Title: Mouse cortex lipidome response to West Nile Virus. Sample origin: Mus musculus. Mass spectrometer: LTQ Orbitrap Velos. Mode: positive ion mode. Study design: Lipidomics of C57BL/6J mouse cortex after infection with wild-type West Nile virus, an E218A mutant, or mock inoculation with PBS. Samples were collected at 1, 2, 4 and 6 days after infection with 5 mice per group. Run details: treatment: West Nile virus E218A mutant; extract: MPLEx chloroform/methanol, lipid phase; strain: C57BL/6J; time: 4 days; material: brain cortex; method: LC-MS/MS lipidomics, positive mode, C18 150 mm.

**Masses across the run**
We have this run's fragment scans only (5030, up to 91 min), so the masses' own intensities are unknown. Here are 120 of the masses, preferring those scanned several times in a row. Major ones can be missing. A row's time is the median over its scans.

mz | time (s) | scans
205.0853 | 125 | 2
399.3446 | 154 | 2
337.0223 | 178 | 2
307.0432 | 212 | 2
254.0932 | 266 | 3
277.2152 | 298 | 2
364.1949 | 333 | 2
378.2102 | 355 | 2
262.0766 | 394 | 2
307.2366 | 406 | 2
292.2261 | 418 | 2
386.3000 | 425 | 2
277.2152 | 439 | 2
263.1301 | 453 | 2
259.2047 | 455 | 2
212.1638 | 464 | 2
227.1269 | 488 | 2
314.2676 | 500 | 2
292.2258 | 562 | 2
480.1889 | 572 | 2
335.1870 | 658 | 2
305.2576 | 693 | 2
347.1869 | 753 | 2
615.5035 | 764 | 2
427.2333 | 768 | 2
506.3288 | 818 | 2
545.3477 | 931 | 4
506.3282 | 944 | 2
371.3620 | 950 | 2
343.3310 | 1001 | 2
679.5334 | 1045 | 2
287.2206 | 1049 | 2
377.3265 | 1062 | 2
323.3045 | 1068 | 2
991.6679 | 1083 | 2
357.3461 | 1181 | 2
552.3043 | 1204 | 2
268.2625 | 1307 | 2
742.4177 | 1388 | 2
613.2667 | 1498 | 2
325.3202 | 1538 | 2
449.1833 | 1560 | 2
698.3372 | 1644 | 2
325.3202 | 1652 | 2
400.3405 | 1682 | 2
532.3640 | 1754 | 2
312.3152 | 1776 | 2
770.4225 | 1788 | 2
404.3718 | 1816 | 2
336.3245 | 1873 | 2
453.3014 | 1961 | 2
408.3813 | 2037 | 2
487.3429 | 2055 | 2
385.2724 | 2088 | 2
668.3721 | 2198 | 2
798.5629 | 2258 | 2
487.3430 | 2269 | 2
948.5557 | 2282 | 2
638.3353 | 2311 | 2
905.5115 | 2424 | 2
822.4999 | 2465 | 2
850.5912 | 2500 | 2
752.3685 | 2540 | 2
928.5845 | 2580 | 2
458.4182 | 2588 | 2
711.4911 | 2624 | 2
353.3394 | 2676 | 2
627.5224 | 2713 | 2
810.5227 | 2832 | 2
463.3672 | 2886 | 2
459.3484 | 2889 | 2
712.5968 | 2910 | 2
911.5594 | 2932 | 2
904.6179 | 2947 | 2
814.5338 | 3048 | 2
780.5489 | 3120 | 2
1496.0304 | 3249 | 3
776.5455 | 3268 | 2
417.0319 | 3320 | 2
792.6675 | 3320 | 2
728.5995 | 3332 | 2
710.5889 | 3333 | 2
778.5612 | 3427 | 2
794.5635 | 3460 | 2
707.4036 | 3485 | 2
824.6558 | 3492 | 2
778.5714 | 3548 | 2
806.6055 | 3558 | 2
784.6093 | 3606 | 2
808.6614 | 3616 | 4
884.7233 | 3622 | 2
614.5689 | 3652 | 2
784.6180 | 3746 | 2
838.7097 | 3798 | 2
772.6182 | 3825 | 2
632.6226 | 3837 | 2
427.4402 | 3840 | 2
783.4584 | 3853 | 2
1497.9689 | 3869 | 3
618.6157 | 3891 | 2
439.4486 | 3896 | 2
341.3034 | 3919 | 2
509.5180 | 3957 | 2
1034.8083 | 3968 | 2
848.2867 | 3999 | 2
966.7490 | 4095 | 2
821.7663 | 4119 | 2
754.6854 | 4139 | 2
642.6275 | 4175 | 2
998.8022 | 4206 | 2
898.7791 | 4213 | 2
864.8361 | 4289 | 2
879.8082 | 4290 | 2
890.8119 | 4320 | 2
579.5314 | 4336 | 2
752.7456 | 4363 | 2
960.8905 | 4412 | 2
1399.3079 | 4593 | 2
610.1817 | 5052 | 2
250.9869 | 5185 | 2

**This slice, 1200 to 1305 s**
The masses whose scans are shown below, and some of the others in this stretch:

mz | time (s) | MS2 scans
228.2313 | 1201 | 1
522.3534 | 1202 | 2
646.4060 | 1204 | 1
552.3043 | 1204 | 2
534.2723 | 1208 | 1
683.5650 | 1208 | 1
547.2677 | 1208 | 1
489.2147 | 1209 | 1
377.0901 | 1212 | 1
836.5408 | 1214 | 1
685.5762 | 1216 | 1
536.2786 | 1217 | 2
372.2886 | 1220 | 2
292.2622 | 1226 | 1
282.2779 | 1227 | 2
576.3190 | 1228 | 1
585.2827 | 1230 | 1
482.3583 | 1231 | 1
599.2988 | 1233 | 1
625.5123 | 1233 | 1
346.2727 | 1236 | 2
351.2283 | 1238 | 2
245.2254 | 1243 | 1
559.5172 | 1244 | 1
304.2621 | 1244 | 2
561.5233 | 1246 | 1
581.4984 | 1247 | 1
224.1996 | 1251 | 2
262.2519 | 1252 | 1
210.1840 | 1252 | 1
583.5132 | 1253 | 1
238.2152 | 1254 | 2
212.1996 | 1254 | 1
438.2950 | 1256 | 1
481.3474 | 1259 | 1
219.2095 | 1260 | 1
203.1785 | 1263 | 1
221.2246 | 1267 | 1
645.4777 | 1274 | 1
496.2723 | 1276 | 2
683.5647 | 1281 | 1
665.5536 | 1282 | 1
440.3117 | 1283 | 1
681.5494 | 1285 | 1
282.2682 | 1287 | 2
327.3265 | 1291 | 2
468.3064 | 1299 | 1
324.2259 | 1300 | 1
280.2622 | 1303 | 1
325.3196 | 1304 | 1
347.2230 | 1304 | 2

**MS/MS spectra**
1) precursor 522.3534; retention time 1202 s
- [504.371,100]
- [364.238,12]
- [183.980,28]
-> Composition C26H53NO7P+; not identified further. This scan alone may not settle the call. Some main peaks are unassigned, so the spectrum may be mixed.

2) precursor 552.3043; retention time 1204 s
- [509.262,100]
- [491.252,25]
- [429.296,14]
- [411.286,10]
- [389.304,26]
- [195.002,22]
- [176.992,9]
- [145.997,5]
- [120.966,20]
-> Tentatively the lipid LPE 22:4 (C27H48NO7P, [M+Na]+).
Peaks: 145.997: C2H6NNaO3P+; 176.992: C3H7NaO5P+; 195.002: C3H9NaO6P+; 389.304: C25H41O3+; 411.286: C25H40NaO3+; 491.252: C25H41NaO6P+ (loss of C2H7NO); 509.262: C25H43NaO7P+ (loss of C2H5N)

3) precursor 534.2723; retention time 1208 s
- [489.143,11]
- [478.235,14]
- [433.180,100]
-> Ion formula probably C34H36N3O3+. This scan alone may not settle the call.
Peaks: 433.180: C30H25O3+; 478.235: C32H32NO3+ (loss of C2H4N2)

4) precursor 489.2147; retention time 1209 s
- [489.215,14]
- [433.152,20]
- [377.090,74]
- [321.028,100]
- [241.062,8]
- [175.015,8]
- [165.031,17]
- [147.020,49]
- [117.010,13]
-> Ranked ion formulas (unconfirmed): C23H39O7P2+ 0.33; C28H35NaO4P+ 0.09. Mass differences fit C4H8 to 433.152.

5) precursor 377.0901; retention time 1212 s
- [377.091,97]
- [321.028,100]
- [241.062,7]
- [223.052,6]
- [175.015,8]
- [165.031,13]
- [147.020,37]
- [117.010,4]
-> Likely metal adduct ion.

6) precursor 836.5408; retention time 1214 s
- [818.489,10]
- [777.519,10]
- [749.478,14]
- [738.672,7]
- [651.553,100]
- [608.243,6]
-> Ion C46H79NO10P+, likely [M+H]+ of C46H78NO10P; structure open. Class: Glycerophospholipids. This scan alone may not settle the call.
Peaks: 651.553: C40H75O6+; 749.478: C45H68NO6P+•

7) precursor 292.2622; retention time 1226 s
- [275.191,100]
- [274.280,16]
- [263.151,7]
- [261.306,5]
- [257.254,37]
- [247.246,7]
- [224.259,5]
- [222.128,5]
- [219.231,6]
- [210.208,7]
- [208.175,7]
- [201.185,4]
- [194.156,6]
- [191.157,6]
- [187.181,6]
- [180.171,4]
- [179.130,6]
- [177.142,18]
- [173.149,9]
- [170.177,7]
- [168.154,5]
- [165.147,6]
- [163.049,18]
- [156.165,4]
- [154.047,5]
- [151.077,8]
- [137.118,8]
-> Ion formula probably C19H34NO+. Some main peaks are unassigned, so the spectrum may be mixed.

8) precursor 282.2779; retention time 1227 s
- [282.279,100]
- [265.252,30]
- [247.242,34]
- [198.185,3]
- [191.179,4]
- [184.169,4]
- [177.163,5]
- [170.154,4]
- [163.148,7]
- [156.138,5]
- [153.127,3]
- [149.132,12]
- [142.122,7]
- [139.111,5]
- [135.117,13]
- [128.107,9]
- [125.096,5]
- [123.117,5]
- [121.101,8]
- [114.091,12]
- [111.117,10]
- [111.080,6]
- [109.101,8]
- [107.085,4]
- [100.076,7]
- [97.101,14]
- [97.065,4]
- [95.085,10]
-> Tentatively the lipid FA 18:1 amide (C18H35NO, [M+H]+).
Peaks: 95.085: C7H11+; 97.065: C6H9O+; 97.101: C7H13+; 100.076: C5H10NO+; 107.085: C8H11+; 109.101: C8H13+; 111.080: C7H11O+; 111.117: C8H15+; 114.091: C6H12NO+; 121.101: C9H13+; 123.117: C9H15+; 125.096: C8H13O+; 128.107: C7H14NO+; 135.117: C10H15+; 139.111: C9H15O+; 142.122: C8H16NO+; 149.132: C11H17+; 153.127: C10H17O+; 156.138: C9H18NO+; 170.154: C10H20NO+; 184.169: C11H22NO+ (loss of C7H14); 198.185: C12H24NO+ (loss of C6H12); 247.242: C18H31+ (loss of H2O + NH3); 265.252: C18H33O+ (loss of NH3); 282.279: precursor

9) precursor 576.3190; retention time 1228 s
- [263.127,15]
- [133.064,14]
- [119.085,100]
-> Ranked ion formulas (unconfirmed): C24H50NO14+ 0.40. By mass alone: 119.085 C9H11+.

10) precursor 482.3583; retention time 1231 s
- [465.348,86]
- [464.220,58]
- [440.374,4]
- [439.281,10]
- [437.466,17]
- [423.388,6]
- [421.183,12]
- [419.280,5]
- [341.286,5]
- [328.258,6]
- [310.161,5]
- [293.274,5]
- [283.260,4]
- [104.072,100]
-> Composition C24H53NO6P+; not identified further. This scan alone may not settle the call. Some main peaks are unassigned, so the spectrum may be mixed.

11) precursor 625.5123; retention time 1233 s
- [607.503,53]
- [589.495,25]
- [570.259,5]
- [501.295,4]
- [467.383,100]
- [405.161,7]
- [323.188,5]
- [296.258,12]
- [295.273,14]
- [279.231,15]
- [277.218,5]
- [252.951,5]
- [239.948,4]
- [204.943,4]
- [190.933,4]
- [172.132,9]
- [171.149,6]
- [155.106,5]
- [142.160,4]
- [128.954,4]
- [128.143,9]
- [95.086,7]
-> Ion C36H69N2O6+, likely [M+H]+ of C36H68N2O6; structure open. Class: Fatty Acyls.
Peaks: 95.086: C7H11+; 128.143: C8H18N+; 142.160: C9H20N+; 155.106: C9H15O2+; 171.149: C9H19N2O+; 172.132: C9H18NO2+; 279.231: C18H31O2+; 295.273: C18H35N2O+; 296.258: C18H34NO2+; 467.383: C27H51N2O4+; 589.495: C36H65N2O4+ (loss of 2 H2O); 607.503: C36H67N2O5+ (loss of H2O)

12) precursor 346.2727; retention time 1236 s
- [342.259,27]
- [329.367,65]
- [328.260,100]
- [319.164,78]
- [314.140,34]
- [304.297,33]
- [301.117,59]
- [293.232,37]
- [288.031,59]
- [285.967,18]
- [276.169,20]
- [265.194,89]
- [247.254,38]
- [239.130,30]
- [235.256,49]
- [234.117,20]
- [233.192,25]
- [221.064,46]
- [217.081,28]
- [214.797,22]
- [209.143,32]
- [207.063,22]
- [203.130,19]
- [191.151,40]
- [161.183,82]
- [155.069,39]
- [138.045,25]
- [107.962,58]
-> Ion formula probably C22H36NO2+.

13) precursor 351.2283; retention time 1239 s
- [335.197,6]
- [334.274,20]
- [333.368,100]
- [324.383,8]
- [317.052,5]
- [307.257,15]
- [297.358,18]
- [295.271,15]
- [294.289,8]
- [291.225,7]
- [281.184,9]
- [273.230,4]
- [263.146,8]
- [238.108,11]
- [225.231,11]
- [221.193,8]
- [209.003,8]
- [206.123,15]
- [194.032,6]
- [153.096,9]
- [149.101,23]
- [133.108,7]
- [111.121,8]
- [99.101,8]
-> Ion formula probably C22H32NaO2+. This ion alone may not settle the call.

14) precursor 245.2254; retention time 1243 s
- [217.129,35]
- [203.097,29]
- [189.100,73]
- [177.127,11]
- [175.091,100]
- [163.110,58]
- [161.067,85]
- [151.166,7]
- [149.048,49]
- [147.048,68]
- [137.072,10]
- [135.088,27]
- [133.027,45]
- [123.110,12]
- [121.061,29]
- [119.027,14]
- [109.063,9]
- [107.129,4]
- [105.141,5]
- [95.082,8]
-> Composition C18H29+; not identified further. This scan alone may not settle the call. Some main peaks are unassigned, so the spectrum may be mixed.

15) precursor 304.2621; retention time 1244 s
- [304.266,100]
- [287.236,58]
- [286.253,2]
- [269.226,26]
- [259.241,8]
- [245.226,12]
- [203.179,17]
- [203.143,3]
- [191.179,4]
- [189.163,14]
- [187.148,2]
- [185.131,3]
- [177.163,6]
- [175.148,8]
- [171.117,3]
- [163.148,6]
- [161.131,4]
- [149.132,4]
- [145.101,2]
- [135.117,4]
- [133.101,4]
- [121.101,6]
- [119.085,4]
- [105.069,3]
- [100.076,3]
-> Lipid FA 20:4 amide (C20H33NO, [M+H]+), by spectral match.
Peaks: 100.076: C5H10NO+; 105.069: C8H9+; 119.085: C9H11+; 121.101: C9H13+; 133.101: C10H13+; 135.117: C10H15+; 145.101: C11H13+; 149.132: C11H17+; 161.131: C12H17+; 163.148: C12H19+; 175.148: C13H19+; 177.163: C13H21+; 187.148: C14H19+; 189.163: C14H21+; 191.179: C14H23+; 203.143: C14H19O+; 203.179: C15H23+; 245.226: C18H29+ (loss of C2H5NO); 259.241: C19H31+ (loss of CH3NO); 269.226: C20H29+ (loss of H2O + NH3); 286.253: C20H32N+ (loss of H2O); 287.236: C20H31O+ (loss of NH3); 304.266: precursor

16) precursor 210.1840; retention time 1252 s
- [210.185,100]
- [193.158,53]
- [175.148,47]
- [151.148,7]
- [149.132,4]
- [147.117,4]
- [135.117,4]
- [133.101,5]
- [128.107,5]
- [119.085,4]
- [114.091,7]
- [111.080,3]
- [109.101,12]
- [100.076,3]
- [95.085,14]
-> Composition C13H24NO+; not identified further.
Peaks: 95.085: C7H11+; 100.076: C5H10NO+; 109.101: C8H13+; 111.080: C7H11O+ (loss of C6H13N); 114.091: C6H12NO+ (loss of C7H12); 128.107: C7H14NO+ (loss of C6H10); 133.101: C10H13+; 135.117: C10H15+ (loss of C3H9NO); 147.117: C11H15+; 149.132: C11H17+ (loss of C2H7NO); 151.148: C11H19+ (loss of C2H5NO); 175.148: C13H19+ (loss of H2O + NH3); 193.158: C13H21O+ (loss of NH3); 210.185: precursor

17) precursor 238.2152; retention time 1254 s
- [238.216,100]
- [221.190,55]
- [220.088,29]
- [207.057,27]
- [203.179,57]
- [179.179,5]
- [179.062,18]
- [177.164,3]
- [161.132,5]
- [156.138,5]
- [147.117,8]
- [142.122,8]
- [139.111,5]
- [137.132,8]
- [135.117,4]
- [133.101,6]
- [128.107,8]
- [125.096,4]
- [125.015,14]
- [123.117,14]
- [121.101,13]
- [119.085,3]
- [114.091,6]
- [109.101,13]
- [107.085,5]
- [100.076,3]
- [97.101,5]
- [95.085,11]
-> Composition C15H28NO+; not identified further.
Peaks: 95.085: C7H11+; 97.101: C7H13+; 100.076: C5H10NO+; 107.085: C8H11+; 109.101: C8H13+; 114.091: C6H12NO+; 119.085: C9H11+; 121.101: C9H13+; 123.117: C9H15+; 125.096: C8H13O+; 128.107: C7H14NO+; 135.117: C10H15+; 137.132: C10H17+; 139.111: C9H15O+ (loss of C6H13N); 142.122: C8H16NO+ (loss of C7H12); 156.138: C9H18NO+ (loss of C6H10); 161.132: C12H17+; 177.164: C13H21+ (loss of C2H7NO); 179.179: C13H23+ (loss of C2H5NO); 203.179: C15H23+ (loss of H2O + NH3); 221.190: C15H25O+ (loss of NH3); 238.216: precursor

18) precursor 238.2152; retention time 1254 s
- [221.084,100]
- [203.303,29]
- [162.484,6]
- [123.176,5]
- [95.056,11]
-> Composition C15H28NO+; not identified further. This scan alone may not settle the call. Some main peaks are unassigned, so the spectrum may be mixed.

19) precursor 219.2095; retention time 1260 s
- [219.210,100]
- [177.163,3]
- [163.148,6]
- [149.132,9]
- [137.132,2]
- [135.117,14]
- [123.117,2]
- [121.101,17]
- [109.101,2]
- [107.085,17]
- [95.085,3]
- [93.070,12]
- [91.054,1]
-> Composition C16H27+; not identified further.
Peaks: 91.054: C7H7+; 93.070: C7H9+; 95.085: C7H11+; 107.085: C8H11+; 109.101: C8H13+; 121.101: C9H13+ (loss of C7H14); 123.117: C9H15+ (loss of C7H12); 135.117: C10H15+ (loss of C6H12); 137.132: C10H17+ (loss of C6H10); 149.132: C11H17+ (loss of C5H10); 163.148: C12H19+ (loss of C4H8); 177.163: C13H21+ (loss of C3H6); 219.210: precursor

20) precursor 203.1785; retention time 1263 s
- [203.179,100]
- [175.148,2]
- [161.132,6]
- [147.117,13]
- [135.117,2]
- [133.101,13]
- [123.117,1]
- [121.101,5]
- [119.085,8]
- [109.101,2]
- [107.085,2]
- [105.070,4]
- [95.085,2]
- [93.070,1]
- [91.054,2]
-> Composition C15H23+; not identified further. May be an in-source fragment.
Peaks: 91.054: C7H7+; 93.070: C7H9+; 95.085: C7H11+; 105.070: C8H9+ (loss of C7H14); 107.085: C8H11+ (loss of C7H12); 109.101: C8H13+ (loss of C7H10); 119.085: C9H11+ (loss of C6H12); 121.101: C9H13+ (loss of C6H10); 123.117: C9H15+ (loss of C6H8); 133.101: C10H13+ (loss of C5H10); 135.117: C10H15+ (loss of C5H8); 147.117: C11H15+ (loss of C4H8); 161.132: C12H17+ (loss of C3H6); 175.148: C13H19+ (loss of C2H4); 203.179: precursor

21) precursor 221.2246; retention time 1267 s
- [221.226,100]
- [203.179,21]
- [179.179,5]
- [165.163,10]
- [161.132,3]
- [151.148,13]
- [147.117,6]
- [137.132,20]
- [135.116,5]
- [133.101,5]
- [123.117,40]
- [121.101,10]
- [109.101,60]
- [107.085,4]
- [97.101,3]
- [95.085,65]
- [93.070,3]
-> Composition C16H29+; not identified further.
Peaks: 93.070: C7H9+; 95.085: C7H11+; 97.101: C7H13+; 107.085: C8H11+; 109.101: C8H13+; 121.101: C9H13+; 123.117: C9H15+ (loss of C7H14); 135.116: C10H15+ (loss of C6H14); 137.132: C10H17+ (loss of C6H12); 151.148: C11H19+ (loss of C5H10); 165.163: C12H21+ (loss of C4H8); 179.179: C13H23+ (loss of C3H6); 221.226: precursor

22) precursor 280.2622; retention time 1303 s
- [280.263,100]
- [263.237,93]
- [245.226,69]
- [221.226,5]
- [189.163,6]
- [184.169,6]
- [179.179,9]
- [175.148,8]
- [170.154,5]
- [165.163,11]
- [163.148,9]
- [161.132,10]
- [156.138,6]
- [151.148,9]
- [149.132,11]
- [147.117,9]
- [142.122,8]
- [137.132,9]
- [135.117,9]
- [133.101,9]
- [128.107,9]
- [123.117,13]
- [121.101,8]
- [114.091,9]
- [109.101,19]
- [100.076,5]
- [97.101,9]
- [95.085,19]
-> Tentatively the lipid FA 18:2 amide (C18H33NO, [M+H]+).
Peaks: 95.085: C7H11+; 97.101: C7H13+; 100.076: C5H10NO+; 109.101: C8H13+; 114.091: C6H12NO+; 121.101: C9H13+; 123.117: C9H15+; 128.107: C7H14NO+; 133.101: C10H13+; 135.117: C10H15+; 137.132: C10H17+; 142.122: C8H16NO+; 147.117: C11H15+; 149.132: C11H17+; 151.148: C11H19+; 156.138: C9H18NO+; 163.148: C12H19+; 165.163: C12H21+; 170.154: C10H20NO+; 179.179: C13H23+; 184.169: C11H22NO+ (loss of C7H12); 221.226: C16H29+ (loss of C2H5NO); 245.226: C18H29+ (loss of H2O + NH3); 263.237: C18H31O+ (loss of NH3); 280.263: precursor

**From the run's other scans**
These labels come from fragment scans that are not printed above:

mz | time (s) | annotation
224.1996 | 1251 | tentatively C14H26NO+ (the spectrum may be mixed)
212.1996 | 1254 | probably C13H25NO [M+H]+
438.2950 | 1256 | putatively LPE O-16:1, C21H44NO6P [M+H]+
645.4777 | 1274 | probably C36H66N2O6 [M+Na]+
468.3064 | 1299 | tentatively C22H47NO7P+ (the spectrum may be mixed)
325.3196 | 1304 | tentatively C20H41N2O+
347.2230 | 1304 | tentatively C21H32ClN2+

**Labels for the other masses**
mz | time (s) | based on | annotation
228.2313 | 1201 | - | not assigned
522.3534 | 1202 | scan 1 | probably C26H53NO7P+ (the spectrum may be mixed)
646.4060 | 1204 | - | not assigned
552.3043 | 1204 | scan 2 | tentatively LPE 22:4, C27H48NO7P [M+Na]+
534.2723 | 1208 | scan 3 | tentatively C34H36N3O3+
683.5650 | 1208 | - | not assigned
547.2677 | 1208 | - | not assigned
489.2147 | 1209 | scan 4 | not assigned
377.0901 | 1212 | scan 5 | probably a metal adduct ion
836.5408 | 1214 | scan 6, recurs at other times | probably C46H78NO10P [M+H]+ (perhaps background, or a peak's tail)
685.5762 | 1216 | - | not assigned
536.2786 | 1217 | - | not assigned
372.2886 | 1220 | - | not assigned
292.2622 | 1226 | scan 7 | tentatively C19H34NO+ (the spectrum may be mixed)
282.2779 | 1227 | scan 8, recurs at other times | tentatively FA 18:1 amide, C18H35NO [M+H]+, usually a lab contaminant (perhaps background, or a peak's tail)
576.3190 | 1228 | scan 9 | not assigned
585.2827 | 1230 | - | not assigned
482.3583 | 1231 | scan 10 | probably C24H53NO6P+ (the spectrum may be mixed)
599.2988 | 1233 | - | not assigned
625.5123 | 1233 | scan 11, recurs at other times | probably C36H68N2O6 [M+H]+ (perhaps background, or a peak's tail)
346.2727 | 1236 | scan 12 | tentatively C22H36NO2+
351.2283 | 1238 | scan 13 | tentatively C22H32NaO2+
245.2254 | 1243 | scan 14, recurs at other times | probably C18H29+ (the spectrum may be mixed) (perhaps background, or a peak's tail)
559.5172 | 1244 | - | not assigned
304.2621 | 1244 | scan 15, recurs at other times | putatively FA 20:4 amide, C20H33NO [M+H]+ (perhaps background, or a peak's tail)
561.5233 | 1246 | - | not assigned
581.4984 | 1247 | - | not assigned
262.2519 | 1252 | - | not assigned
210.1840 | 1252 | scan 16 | C13H24NO+
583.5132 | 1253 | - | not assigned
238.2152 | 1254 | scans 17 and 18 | C15H28NO+
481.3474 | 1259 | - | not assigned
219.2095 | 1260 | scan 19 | C16H27+
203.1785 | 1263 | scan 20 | C15H23+
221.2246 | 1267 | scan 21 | C16H29+
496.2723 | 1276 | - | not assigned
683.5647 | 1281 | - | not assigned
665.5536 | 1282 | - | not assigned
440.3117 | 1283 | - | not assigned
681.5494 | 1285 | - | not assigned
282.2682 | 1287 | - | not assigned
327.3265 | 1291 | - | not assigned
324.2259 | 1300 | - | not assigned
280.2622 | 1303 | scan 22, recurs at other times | tentatively FA 18:2 amide, C18H33NO [M+H]+ (perhaps background, or a peak's tail)